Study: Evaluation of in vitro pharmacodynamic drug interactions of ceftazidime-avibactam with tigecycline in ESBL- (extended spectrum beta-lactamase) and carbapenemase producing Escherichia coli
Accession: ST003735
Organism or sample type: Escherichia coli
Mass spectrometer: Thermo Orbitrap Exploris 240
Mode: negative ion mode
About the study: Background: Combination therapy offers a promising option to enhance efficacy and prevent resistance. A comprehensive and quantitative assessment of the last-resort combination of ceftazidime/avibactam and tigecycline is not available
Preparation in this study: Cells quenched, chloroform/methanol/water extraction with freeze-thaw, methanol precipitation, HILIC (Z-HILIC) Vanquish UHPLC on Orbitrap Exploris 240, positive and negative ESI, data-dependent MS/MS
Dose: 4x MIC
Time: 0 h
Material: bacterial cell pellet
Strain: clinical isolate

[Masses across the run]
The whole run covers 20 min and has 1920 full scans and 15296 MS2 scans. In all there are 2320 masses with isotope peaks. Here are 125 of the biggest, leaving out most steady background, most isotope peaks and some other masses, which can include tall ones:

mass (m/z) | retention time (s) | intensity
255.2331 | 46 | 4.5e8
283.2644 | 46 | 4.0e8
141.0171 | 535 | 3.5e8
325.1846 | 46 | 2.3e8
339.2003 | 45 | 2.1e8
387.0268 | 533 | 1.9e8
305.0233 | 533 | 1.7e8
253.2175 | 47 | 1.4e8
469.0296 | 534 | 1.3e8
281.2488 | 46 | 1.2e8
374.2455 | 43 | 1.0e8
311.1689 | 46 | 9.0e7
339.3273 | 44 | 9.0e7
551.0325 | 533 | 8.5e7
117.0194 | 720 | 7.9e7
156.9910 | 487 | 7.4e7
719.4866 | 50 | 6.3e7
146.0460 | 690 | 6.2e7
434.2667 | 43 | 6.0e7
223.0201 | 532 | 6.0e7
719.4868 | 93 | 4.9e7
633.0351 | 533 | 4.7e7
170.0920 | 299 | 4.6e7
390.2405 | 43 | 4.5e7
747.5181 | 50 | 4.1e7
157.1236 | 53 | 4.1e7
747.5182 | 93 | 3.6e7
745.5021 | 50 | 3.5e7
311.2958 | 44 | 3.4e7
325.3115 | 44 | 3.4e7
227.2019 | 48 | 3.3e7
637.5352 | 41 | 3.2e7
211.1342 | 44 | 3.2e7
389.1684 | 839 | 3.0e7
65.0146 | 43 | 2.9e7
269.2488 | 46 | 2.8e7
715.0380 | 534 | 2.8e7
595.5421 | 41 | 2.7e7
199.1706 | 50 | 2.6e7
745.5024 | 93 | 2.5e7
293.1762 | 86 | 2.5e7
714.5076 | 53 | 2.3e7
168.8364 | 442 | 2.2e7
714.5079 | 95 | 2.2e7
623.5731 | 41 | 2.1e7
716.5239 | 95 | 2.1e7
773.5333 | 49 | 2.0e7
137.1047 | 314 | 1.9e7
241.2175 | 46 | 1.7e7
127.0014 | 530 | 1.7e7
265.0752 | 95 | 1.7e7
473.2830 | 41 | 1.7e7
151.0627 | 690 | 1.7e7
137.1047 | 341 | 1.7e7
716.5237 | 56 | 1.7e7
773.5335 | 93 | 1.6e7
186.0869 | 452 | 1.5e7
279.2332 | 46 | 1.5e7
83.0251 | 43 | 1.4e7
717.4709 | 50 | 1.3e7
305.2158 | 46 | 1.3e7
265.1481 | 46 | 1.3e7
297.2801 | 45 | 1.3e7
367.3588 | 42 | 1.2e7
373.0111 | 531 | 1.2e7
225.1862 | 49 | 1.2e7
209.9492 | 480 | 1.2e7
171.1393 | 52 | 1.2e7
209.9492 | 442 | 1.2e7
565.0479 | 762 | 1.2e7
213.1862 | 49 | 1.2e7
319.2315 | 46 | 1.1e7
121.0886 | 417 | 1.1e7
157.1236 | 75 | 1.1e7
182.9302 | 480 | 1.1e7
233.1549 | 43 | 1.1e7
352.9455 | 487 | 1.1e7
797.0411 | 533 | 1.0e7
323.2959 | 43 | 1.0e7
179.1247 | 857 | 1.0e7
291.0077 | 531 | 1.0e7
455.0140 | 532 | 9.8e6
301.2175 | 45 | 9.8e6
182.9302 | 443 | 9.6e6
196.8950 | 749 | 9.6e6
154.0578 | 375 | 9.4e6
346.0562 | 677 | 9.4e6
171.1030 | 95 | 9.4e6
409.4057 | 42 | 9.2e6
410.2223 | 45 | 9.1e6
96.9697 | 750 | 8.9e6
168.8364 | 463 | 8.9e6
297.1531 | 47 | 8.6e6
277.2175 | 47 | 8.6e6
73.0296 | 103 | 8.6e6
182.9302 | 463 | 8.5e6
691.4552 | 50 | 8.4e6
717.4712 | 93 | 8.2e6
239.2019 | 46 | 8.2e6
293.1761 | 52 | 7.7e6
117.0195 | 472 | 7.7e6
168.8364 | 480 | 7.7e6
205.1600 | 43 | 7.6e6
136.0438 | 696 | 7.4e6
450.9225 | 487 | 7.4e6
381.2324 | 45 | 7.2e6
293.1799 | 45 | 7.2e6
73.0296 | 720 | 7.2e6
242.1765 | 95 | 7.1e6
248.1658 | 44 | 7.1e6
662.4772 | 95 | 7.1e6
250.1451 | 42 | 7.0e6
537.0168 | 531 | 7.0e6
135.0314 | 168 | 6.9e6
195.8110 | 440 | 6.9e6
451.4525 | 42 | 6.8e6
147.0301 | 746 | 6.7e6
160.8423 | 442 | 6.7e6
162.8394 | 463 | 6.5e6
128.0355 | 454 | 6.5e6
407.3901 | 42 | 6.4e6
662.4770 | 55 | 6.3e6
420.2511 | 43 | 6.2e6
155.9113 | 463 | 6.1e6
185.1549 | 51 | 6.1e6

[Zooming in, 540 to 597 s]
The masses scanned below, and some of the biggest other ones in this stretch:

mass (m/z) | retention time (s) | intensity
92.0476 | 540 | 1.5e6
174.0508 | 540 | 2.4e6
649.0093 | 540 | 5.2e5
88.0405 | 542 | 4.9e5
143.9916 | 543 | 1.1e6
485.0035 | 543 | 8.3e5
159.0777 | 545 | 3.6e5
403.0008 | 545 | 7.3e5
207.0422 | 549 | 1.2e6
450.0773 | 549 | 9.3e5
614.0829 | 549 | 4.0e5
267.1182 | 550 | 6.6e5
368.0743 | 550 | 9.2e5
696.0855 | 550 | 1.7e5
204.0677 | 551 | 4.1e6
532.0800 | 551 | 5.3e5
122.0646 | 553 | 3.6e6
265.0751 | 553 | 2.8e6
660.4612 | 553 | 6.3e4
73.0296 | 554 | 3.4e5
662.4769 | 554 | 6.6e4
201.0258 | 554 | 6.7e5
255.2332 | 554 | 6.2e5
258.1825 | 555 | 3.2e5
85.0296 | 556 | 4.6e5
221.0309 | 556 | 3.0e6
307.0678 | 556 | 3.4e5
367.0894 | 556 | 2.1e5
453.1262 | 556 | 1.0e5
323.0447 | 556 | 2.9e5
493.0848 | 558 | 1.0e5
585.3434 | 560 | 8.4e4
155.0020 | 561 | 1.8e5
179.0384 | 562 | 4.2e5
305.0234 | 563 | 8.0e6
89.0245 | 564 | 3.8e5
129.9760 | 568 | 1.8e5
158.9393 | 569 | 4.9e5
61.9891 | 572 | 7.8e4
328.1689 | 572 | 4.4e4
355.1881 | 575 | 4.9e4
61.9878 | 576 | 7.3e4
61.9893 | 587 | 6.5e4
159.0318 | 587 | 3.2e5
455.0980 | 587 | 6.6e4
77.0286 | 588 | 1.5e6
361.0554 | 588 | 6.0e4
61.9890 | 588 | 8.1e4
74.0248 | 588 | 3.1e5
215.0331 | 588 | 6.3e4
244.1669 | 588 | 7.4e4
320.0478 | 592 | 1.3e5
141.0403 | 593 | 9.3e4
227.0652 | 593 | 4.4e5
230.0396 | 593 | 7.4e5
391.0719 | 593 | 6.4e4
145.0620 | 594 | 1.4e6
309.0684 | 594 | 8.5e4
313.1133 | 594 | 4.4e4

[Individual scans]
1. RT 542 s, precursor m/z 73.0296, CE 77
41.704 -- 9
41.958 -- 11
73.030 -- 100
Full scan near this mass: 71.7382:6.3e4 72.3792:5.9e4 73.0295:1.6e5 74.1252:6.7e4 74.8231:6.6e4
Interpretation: Best ion formula, uncertain: C3H5O2-. A better scan would help confirm this.

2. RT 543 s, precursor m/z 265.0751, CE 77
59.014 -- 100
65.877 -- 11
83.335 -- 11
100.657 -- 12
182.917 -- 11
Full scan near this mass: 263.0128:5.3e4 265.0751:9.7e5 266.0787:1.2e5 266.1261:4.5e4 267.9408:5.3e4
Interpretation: Ion formula C10H17O6S-; adduct and structure open. A better scan would help confirm this. Estimated probability 0.91.
Peak formulas, by exact mass:
  59.014 C2H3O2-

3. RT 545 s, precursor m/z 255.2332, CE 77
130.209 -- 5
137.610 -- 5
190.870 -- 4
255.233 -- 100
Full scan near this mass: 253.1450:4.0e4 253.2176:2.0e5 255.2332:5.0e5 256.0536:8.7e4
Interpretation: Best ion formula, uncertain: C16H31O2-. A better scan would help confirm this.

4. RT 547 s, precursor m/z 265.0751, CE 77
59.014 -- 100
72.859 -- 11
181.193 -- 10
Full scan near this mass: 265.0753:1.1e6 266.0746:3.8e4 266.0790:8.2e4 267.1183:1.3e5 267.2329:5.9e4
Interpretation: Ion formula C10H17O6S-; adduct and structure open. A better scan would help confirm this. Estimated probability 0.91.
Peak formulas, by exact mass:
  59.014 C2H3O2-

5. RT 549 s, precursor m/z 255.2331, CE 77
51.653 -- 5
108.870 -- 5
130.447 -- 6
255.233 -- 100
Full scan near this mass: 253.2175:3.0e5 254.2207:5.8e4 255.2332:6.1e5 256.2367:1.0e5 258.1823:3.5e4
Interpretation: Ion formula C16H31O2-; adduct and structure open. A better scan would help confirm this.

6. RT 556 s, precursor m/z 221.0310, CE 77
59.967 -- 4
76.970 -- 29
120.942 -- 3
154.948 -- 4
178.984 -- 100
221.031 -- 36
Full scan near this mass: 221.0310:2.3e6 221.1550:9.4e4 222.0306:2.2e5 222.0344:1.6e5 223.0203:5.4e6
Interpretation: Likely inorganic or metal-containing ion. Estimated probability 0.80.

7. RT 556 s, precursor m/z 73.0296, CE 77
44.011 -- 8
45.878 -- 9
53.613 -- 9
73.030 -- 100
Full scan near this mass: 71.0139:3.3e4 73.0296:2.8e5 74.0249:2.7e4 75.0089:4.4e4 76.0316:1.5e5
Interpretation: Ion formula C3H5O2-; adduct and structure open. A better scan would help confirm this.

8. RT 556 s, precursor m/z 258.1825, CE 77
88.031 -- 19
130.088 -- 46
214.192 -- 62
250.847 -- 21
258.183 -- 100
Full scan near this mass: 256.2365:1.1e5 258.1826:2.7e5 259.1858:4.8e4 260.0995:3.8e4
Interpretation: Tentatively H-Lys-Leu-OH, CC(C)CC(NC(=O)C(N)CCCCN)C(=O)O or a related isomer (C12H25N3O3, [M-H]-). Estimated probability 0.54. Class: Carboxylic acids and derivatives.
Peak formulas, by exact mass:
  88.031 C7H4-•
  130.088 C6H12NO2- (loss of C6H12N2O)
  214.192 C11H24N3O- (loss of CO2)
  258.183 precursor
Possible structures for C12H25N3O3 [M-H]- (probability):
  H-Lys-Leu-OH, CC(C)CC(NC(=O)C(N)CCCCN)C(=O)O (0.40)
  Lysyl-Isoleucine, CCC(C)C(NC(=O)C(N)CCCCN)C(=O)O (0.08)
  CCNCCCNC(=O)NC(C(=O)O)C(C)CC (0.04)
  other (0.48)

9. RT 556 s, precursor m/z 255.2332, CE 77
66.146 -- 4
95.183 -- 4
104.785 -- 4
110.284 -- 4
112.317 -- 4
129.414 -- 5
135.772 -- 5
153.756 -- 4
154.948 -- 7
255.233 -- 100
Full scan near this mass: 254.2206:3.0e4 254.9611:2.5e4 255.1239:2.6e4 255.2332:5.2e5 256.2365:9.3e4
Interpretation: Ion formula C16H31O2-; adduct and structure open. A better scan would help confirm this.

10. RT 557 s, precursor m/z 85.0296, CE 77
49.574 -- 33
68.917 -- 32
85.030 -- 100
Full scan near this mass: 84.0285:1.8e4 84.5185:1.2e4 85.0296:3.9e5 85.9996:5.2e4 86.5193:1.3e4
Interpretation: Ion formula C4H5O2-; adduct and structure open. A better scan would help confirm this.

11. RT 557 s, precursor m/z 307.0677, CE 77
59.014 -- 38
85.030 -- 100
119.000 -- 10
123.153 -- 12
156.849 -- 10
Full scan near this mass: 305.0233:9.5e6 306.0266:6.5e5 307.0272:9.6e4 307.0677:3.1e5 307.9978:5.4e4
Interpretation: Best ion formula, uncertain: C11H15O10-. Estimated probability 0.83.
Peak formulas, by exact mass:
  59.014 C2H3O2-
  85.030 C4H5O2-

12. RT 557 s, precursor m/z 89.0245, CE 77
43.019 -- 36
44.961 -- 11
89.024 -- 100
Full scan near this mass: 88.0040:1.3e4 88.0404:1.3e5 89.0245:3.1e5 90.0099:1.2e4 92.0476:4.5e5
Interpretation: Ion formula C3H5O3-; adduct and structure open. A better scan would help confirm this. Estimated probability 0.98.
Peak formulas, by exact mass:
  43.019 C2H3O- (loss of CH2O2)
  89.024 precursor

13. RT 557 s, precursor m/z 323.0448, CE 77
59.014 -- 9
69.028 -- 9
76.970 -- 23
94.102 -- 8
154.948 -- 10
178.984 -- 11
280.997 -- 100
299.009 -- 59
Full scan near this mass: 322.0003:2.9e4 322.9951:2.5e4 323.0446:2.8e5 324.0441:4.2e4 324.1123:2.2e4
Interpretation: Mass differences fit C3H6 to 280.997. Formula: undetermined. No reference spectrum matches.

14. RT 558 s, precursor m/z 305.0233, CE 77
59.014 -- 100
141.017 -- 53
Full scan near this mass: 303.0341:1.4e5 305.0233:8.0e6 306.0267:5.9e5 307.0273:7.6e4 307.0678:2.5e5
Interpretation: Likely salt cluster ion: C8H12O8Na3-. Estimated probability 0.97.

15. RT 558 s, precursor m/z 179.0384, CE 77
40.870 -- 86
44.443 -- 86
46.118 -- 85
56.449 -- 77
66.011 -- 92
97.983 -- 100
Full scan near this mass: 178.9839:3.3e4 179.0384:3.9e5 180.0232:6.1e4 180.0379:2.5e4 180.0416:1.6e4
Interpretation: Best ion formula, uncertain: C6H11O4S-. A better scan would help confirm this.

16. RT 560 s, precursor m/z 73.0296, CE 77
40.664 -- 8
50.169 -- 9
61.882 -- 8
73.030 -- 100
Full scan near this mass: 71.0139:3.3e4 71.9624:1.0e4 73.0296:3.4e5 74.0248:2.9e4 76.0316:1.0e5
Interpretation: Best ion formula, uncertain: C3H5O2-. A better scan would help confirm this.

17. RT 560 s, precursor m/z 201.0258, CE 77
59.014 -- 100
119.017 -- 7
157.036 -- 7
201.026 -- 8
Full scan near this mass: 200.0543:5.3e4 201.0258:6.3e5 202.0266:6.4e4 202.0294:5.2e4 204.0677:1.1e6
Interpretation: Candidate ion formulas, none certain: C5H13O4S2- 0.25. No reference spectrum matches.

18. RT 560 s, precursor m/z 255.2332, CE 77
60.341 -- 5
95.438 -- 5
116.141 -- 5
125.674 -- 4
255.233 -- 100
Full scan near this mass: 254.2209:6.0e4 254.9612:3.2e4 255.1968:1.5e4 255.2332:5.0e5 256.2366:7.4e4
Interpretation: Ion formula C16H31O2-; adduct and structure open. A better scan would help confirm this.

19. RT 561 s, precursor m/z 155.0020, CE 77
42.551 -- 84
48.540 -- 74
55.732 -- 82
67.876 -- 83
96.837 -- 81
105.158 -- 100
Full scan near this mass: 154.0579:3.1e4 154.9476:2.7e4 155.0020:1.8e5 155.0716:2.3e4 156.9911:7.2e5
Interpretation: Best ion formula, uncertain: C3H7O5S-. A better scan would help confirm this. Much of the strong signal is not assigned to this ion.

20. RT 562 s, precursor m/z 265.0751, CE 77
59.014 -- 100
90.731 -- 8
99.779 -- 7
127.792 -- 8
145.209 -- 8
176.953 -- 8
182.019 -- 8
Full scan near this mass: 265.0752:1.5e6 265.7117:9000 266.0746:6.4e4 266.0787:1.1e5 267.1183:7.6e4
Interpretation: Best ion formula, uncertain: C10H17O6S-. Estimated probability 0.52.
Peak formulas, by exact mass:
  59.014 C2H3O2-

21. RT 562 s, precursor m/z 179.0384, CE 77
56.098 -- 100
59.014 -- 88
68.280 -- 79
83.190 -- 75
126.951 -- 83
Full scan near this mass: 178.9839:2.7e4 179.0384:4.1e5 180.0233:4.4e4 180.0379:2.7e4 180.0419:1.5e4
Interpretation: Best ion formula, uncertain: C6H11O4S-. A better scan would help confirm this. Much of the strong signal is not assigned to this ion.

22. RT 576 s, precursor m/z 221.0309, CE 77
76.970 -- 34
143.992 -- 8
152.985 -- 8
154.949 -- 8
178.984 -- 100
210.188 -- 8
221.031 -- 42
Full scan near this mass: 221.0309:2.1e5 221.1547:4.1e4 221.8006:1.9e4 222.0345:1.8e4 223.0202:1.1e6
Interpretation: Likely inorganic or metal-containing ion. Estimated probability 0.80.

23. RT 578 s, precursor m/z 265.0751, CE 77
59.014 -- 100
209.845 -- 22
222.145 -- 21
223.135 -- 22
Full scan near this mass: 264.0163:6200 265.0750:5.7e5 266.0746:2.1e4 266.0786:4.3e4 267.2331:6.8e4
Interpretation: Best ion formula, uncertain: C10H17O6S-. A better scan would help confirm this. Estimated probability 0.82.
Peak formulas, by exact mass:
  59.014 C2H3O2-

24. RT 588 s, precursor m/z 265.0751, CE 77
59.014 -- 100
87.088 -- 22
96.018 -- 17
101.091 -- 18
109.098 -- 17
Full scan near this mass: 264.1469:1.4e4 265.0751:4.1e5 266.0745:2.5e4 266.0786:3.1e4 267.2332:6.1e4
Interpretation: Best ion formula, uncertain: C10H17O6S-. A better scan would help confirm this. Estimated probability 0.87.
Peak formulas, by exact mass:
  59.014 C2H3O2-

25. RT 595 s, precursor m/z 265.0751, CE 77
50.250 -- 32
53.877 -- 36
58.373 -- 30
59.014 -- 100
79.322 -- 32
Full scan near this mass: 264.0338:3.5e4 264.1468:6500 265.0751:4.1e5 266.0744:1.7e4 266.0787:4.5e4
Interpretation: Best ion formula, uncertain: C10H17O6S-. A better scan would help confirm this. Much of the strong signal is not assigned to this ion.

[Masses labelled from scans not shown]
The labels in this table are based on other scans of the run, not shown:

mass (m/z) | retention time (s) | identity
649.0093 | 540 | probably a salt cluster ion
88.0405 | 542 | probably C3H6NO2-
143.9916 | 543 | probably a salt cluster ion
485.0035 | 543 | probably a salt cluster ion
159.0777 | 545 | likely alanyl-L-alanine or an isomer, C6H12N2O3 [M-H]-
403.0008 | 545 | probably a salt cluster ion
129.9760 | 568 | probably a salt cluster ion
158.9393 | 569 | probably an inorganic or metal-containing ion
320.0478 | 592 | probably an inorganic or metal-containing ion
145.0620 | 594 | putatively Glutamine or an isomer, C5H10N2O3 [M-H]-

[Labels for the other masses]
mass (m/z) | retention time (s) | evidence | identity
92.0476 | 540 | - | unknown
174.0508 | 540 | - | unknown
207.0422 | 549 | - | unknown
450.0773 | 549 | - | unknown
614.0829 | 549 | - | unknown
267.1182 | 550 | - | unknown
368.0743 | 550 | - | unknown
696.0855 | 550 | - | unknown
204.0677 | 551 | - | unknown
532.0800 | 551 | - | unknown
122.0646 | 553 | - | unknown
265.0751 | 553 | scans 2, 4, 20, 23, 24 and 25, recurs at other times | probably C10H17O6S- (perhaps background, or a peak's tail)
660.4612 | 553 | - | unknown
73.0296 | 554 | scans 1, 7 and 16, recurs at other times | tentatively C3H5O2- (perhaps background, or a peak's tail)
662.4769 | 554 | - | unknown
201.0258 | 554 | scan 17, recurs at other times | unknown (perhaps background, or a peak's tail)
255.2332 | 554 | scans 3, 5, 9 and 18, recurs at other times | tentatively C16H31O2- (perhaps background, or a peak's tail)
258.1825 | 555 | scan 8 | tentatively H-Lys-Leu-OH or an isomer, C12H25N3O3 [M-H]-
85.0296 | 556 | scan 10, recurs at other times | probably C4H5O2- (perhaps background, or a peak's tail)
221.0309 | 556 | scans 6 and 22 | probably an inorganic or metal-containing ion
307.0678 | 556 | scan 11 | tentatively C11H15O10-
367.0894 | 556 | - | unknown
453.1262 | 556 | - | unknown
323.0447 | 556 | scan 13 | unknown
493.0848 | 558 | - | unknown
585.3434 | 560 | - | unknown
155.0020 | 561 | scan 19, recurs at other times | tentatively C3H7O5S- (the spectrum may be mixed) (perhaps background, or a peak's tail)
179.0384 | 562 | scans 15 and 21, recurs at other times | tentatively C6H11O4S- (perhaps background, or a peak's tail)
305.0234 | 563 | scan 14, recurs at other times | probably a salt cluster ion (perhaps background, or a peak's tail)
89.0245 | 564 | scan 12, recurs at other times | probably C3H5O3- (perhaps background, or a peak's tail)
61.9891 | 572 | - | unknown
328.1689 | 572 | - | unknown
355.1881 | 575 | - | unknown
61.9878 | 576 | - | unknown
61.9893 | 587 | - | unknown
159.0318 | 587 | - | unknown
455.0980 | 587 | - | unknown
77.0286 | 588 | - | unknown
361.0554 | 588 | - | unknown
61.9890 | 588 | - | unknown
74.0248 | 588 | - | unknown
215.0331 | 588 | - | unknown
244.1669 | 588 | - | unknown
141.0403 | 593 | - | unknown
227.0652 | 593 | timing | probably [M-H+CH3COONa]- of the molecule that gives 145.0620 (putatively Glutamine or an isomer)
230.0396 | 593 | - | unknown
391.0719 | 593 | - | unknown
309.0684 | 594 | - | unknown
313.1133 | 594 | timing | probably [2M+Na-2H]- of the molecule that gives 145.0620 (putatively Glutamine or an isomer)

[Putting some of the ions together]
- At 594 s, 3 masses probably come from one molecule, putatively Glutamine or an isomer (C5H10N2O3): 145.0620 [M-H]-, 227.0652 [M-H+CH3COONa]- and 313.1133 [2M+Na-2H]-.